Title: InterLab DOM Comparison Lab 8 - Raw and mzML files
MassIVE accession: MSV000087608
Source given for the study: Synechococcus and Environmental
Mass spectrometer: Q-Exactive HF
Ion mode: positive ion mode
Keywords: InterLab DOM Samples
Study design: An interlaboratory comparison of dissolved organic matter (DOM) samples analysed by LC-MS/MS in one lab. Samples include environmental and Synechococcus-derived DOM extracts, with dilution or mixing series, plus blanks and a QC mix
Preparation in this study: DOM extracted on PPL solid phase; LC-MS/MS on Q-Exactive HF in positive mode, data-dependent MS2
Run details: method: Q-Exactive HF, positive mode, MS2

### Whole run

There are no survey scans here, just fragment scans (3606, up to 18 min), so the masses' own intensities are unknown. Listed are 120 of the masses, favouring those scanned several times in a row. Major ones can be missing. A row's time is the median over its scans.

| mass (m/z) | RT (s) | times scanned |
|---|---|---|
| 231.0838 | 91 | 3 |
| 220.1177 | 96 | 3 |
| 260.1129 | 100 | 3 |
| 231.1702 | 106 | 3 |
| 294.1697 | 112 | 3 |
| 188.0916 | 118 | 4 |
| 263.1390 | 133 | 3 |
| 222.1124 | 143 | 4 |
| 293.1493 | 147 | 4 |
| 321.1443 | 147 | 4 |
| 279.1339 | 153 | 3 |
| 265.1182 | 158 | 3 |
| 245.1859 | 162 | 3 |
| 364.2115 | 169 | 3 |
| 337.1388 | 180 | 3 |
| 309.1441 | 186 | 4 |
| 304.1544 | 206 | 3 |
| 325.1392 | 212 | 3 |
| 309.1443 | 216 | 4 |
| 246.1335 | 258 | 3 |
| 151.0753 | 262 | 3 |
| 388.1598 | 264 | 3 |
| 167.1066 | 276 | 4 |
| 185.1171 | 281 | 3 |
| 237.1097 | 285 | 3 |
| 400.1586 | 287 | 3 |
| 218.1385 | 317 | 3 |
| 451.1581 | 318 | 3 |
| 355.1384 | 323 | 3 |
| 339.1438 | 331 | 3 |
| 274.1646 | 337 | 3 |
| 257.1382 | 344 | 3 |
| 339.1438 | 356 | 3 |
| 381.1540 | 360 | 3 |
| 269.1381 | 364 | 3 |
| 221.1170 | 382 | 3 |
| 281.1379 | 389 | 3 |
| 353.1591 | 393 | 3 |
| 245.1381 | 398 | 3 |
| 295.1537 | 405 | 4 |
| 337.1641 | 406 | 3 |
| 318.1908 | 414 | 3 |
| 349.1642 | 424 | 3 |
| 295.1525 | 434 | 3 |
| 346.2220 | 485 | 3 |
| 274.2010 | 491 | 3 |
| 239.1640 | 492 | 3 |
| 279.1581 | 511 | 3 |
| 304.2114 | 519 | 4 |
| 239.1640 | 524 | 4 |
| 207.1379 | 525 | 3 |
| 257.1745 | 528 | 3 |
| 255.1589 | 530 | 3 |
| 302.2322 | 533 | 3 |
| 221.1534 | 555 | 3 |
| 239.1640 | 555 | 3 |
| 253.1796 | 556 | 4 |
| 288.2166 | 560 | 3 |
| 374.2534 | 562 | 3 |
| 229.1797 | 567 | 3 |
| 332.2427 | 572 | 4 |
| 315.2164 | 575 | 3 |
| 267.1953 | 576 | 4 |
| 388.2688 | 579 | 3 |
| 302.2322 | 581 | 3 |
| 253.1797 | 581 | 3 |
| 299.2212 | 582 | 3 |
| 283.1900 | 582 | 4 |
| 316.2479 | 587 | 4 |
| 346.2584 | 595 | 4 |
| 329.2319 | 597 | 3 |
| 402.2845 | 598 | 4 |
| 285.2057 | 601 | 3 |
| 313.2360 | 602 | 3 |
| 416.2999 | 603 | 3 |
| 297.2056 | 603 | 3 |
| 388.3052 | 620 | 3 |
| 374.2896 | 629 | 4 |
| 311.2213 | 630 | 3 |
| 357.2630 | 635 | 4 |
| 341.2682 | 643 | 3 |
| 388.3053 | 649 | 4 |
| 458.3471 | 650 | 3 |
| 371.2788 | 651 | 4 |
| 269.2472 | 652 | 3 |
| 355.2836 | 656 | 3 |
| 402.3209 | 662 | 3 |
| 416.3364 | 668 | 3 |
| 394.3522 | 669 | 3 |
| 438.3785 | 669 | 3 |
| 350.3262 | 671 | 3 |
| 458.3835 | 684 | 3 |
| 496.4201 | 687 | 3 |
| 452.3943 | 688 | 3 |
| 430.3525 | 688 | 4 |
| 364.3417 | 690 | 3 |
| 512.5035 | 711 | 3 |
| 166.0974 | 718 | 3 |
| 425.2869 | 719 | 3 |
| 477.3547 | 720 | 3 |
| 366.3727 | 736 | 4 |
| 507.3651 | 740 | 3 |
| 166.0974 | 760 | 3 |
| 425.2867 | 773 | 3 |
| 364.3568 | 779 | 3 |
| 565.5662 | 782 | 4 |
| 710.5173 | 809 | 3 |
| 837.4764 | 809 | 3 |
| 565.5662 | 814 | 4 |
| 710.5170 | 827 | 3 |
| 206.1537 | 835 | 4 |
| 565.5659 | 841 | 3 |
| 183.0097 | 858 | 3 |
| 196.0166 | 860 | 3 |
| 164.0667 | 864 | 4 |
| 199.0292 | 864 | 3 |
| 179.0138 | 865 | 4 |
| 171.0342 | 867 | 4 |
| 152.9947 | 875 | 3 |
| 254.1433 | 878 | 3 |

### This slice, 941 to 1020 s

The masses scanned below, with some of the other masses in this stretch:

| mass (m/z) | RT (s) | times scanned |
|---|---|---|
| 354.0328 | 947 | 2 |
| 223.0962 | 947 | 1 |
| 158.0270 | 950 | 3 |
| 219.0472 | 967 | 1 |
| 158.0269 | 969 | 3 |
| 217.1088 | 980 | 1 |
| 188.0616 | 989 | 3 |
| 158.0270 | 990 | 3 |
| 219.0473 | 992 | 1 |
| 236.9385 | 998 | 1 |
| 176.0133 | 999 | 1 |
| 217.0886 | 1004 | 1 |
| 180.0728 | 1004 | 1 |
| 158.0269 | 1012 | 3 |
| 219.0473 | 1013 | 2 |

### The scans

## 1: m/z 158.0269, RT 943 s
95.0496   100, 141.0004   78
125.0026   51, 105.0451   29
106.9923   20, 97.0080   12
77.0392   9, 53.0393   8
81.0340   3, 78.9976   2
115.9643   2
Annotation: Composition C6H8NO2S+; not identified further. Likely class: Benzene and substituted derivatives.
Peak formulas, by exact mass:
  141.0004: C6H5O2S+ (NH3 lost)
  95.0496: C6H7O+ (HNOS lost)
  77.0392: C6H5+ (H3NO2S lost)
  53.0393: C4H5+ (C2H3NO2S lost)

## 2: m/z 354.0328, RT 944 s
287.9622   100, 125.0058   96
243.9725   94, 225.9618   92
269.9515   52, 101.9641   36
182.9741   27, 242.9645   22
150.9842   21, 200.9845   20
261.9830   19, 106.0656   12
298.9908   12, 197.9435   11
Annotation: Likely inorganic or metal-containing ion.

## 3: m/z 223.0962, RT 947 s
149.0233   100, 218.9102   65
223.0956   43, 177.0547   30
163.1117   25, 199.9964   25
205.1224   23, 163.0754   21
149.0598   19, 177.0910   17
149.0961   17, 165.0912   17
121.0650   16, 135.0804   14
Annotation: Likely formula C12H14O4 ([M+H]+, ion C12H15O4+).
Peak formulas, by exact mass:
  223.0956: C12H15O4+ (precursor)
  177.0910: C11H13O2+ (CH2O2 lost)
  177.0547: C10H9O3+ (C2H6O lost)
  165.0912: C10H13O2+ (C2H2O2 lost)
  163.0754: C10H11O2+ (C2H4O2 lost)
  149.0961: C10H13O+ (C2H2O3 lost)
  149.0598: C9H9O2+ (C3H6O2 lost)
  149.0233: C8H5O3+ (C4H10O lost)
  135.0804: C9H11O+ (C3H4O3 lost)
  121.0650: C8H9O+ (C4H6O3 lost)
Structure candidates for C12H14O4 [M+H]+, most likely first:
  Diethyl phthalate, CCOC(=O)c1ccccc1C(=O)OCC (0.45)
  Monobutyl phthalate, CCCCOC(=O)c1ccccc1C(=O)O (0.05)
  something else (0.50)

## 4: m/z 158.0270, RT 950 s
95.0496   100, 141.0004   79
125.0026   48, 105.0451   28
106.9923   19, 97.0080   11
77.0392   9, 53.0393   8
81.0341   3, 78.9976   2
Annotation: Composition C6H8NO2S+; not identified further. Likely class: Benzene and substituted derivatives.
Peak formulas, by exact mass:
  141.0004: C6H5O2S+ (NH3 lost)
  95.0496: C6H7O+ (HNOS lost)
  77.0392: C6H5+ (H3NO2S lost)
  53.0393: C4H5+ (C2H3NO2S lost)

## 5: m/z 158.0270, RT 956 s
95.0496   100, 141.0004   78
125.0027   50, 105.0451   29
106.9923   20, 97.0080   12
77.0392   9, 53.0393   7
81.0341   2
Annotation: Composition C6H8NO2S+; not identified further. Likely class: Benzene and substituted derivatives.
Peak formulas, by exact mass:
  141.0004: C6H5O2S+ (NH3 lost)
  95.0496: C6H7O+ (HNOS lost)
  77.0392: C6H5+ (H3NO2S lost)
  53.0393: C4H5+ (C2H3NO2S lost)

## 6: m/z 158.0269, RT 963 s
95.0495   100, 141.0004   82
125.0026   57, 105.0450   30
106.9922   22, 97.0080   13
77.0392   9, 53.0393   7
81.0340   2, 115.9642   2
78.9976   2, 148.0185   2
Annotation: Composition C6H8NO2S+; not identified further. Likely class: Benzene and substituted derivatives.
Peak formulas, by exact mass:
  141.0004: C6H5O2S+ (NH3 lost)
  95.0495: C6H7O+ (HNOS lost)
  77.0392: C6H5+ (H3NO2S lost)
  53.0393: C4H5+ (C2H3NO2S lost)

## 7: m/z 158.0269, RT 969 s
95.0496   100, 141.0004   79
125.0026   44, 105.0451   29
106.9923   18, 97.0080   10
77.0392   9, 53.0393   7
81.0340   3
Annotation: Composition C6H8NO2S+; not identified further. Likely class: Benzene and substituted derivatives.
Peak formulas, by exact mass:
  141.0004: C6H5O2S+ (NH3 lost)
  95.0496: C6H7O+ (HNOS lost)
  77.0392: C6H5+ (H3NO2S lost)
  53.0393: C4H5+ (C2H3NO2S lost)

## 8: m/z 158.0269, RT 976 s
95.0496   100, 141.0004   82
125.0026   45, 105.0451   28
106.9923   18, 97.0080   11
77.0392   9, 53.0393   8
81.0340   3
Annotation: Composition C6H8NO2S+; not identified further. Likely class: Benzene and substituted derivatives.
Peak formulas, by exact mass:
  141.0004: C6H5O2S+ (NH3 lost)
  95.0496: C6H7O+ (HNOS lost)
  77.0392: C6H5+ (H3NO2S lost)
  53.0393: C4H5+ (C2H3NO2S lost)

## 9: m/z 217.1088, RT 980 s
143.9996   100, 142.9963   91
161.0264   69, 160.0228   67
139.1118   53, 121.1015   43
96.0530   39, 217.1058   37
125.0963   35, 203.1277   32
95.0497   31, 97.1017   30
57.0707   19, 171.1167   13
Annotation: Fragments with one fitting formula: 171.1167 C13H15+, 139.1118 C9H15O+, 125.0963 C8H13O+, 121.1015 C9H13+, 97.1017 C7H13+, 95.0497 C6H7O+.

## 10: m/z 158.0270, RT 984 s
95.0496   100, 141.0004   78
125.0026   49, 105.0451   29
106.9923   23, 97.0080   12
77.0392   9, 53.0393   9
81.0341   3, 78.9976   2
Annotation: Composition C6H8NO2S+; not identified further. Likely class: Benzene and substituted derivatives.
Peak formulas, by exact mass:
  141.0004: C6H5O2S+ (NH3 lost)
  95.0496: C6H7O+ (HNOS lost)
  77.0392: C6H5+ (H3NO2S lost)
  53.0393: C4H5+ (C2H3NO2S lost)

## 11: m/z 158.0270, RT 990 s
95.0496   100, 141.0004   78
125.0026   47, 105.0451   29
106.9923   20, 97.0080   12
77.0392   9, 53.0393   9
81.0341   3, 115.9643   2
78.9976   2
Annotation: Composition C6H8NO2S+; not identified further. Likely class: Benzene and substituted derivatives.
Peak formulas, by exact mass:
  141.0004: C6H5O2S+ (NH3 lost)
  95.0496: C6H7O+ (HNOS lost)
  77.0392: C6H5+ (H3NO2S lost)
  53.0393: C4H5+ (C2H3NO2S lost)

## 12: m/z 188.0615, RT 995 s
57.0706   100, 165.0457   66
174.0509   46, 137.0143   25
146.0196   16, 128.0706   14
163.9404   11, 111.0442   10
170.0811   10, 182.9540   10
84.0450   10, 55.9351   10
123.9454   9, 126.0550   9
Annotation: Fragments with one fitting formula: 128.0706 C6H10NO2+, 126.0550 C6H8NO2+, 111.0442 C6H7O2+.

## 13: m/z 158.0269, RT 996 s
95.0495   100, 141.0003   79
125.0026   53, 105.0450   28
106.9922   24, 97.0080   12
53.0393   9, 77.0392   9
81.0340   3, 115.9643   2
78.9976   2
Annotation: Composition C6H8NO2S+; not identified further. Likely class: Benzene and substituted derivatives.
Peak formulas, by exact mass:
  141.0003: C6H5O2S+ (NH3 lost)
  95.0495: C6H7O+ (HNOS lost)
  77.0392: C6H5+ (H3NO2S lost)
  53.0393: C4H5+ (C2H3NO2S lost)

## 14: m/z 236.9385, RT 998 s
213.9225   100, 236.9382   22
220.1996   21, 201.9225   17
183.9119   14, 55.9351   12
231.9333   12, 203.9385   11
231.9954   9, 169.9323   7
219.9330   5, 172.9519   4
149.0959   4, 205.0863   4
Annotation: Likely inorganic or metal-containing ion.

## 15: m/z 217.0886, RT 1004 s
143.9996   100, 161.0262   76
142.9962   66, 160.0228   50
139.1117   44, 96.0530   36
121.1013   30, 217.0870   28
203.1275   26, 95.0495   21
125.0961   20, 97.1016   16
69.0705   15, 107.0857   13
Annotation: Mass differences fit C4H8 to 161.0262. Fragments with one fitting formula: 139.1117 C9H15O+, 125.0961 C8H13O+, 121.1013 C9H13+, 107.0857 C8H11+, 97.1016 C7H13+, 95.0495 C6H7O+, 69.0705 C5H9+.

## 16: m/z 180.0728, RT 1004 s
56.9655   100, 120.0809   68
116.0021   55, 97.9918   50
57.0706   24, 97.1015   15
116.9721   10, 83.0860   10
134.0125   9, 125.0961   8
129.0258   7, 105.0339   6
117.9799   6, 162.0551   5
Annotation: Fragments with one fitting formula: 120.0809 C8H10N+. Commonly read as 120.0809 (phenylalanine immonium), though other structures fit.

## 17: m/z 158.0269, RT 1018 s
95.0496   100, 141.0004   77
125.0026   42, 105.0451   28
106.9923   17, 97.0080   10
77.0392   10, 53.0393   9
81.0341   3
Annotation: Composition C6H8NO2S+; not identified further. Likely class: Benzene and substituted derivatives.
Peak formulas, by exact mass:
  141.0004: C6H5O2S+ (NH3 lost)
  95.0496: C6H7O+ (HNOS lost)
  77.0392: C6H5+ (H3NO2S lost)
  53.0393: C4H5+ (C2H3NO2S lost)

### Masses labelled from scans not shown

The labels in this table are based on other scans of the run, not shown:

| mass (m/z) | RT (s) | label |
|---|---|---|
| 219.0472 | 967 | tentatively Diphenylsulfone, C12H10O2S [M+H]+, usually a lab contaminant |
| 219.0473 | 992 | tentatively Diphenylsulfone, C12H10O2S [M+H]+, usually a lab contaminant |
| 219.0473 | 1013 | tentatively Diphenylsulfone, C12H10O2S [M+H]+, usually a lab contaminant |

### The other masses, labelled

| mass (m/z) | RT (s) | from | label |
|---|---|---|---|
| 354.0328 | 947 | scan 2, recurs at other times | probably an inorganic or metal-containing ion (perhaps background, or a peak's tail) |
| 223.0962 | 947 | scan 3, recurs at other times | probably C12H14O4 [M+H]+ (perhaps background, or a peak's tail) |
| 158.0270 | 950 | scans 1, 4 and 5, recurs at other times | C6H8NO2S+ (perhaps background, or a peak's tail) |
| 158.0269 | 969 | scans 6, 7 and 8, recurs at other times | C6H8NO2S+ (perhaps background, or a peak's tail) |
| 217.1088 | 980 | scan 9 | unassigned |
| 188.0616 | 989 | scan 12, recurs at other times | unassigned (perhaps background, or a peak's tail) |
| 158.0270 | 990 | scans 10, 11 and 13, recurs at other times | C6H8NO2S+ (perhaps background, or a peak's tail) |
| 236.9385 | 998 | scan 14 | probably an inorganic or metal-containing ion |
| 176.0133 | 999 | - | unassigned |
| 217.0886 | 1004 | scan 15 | unassigned |
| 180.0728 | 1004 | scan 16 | unassigned |
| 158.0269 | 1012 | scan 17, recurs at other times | C6H8NO2S+ (perhaps background, or a peak's tail) |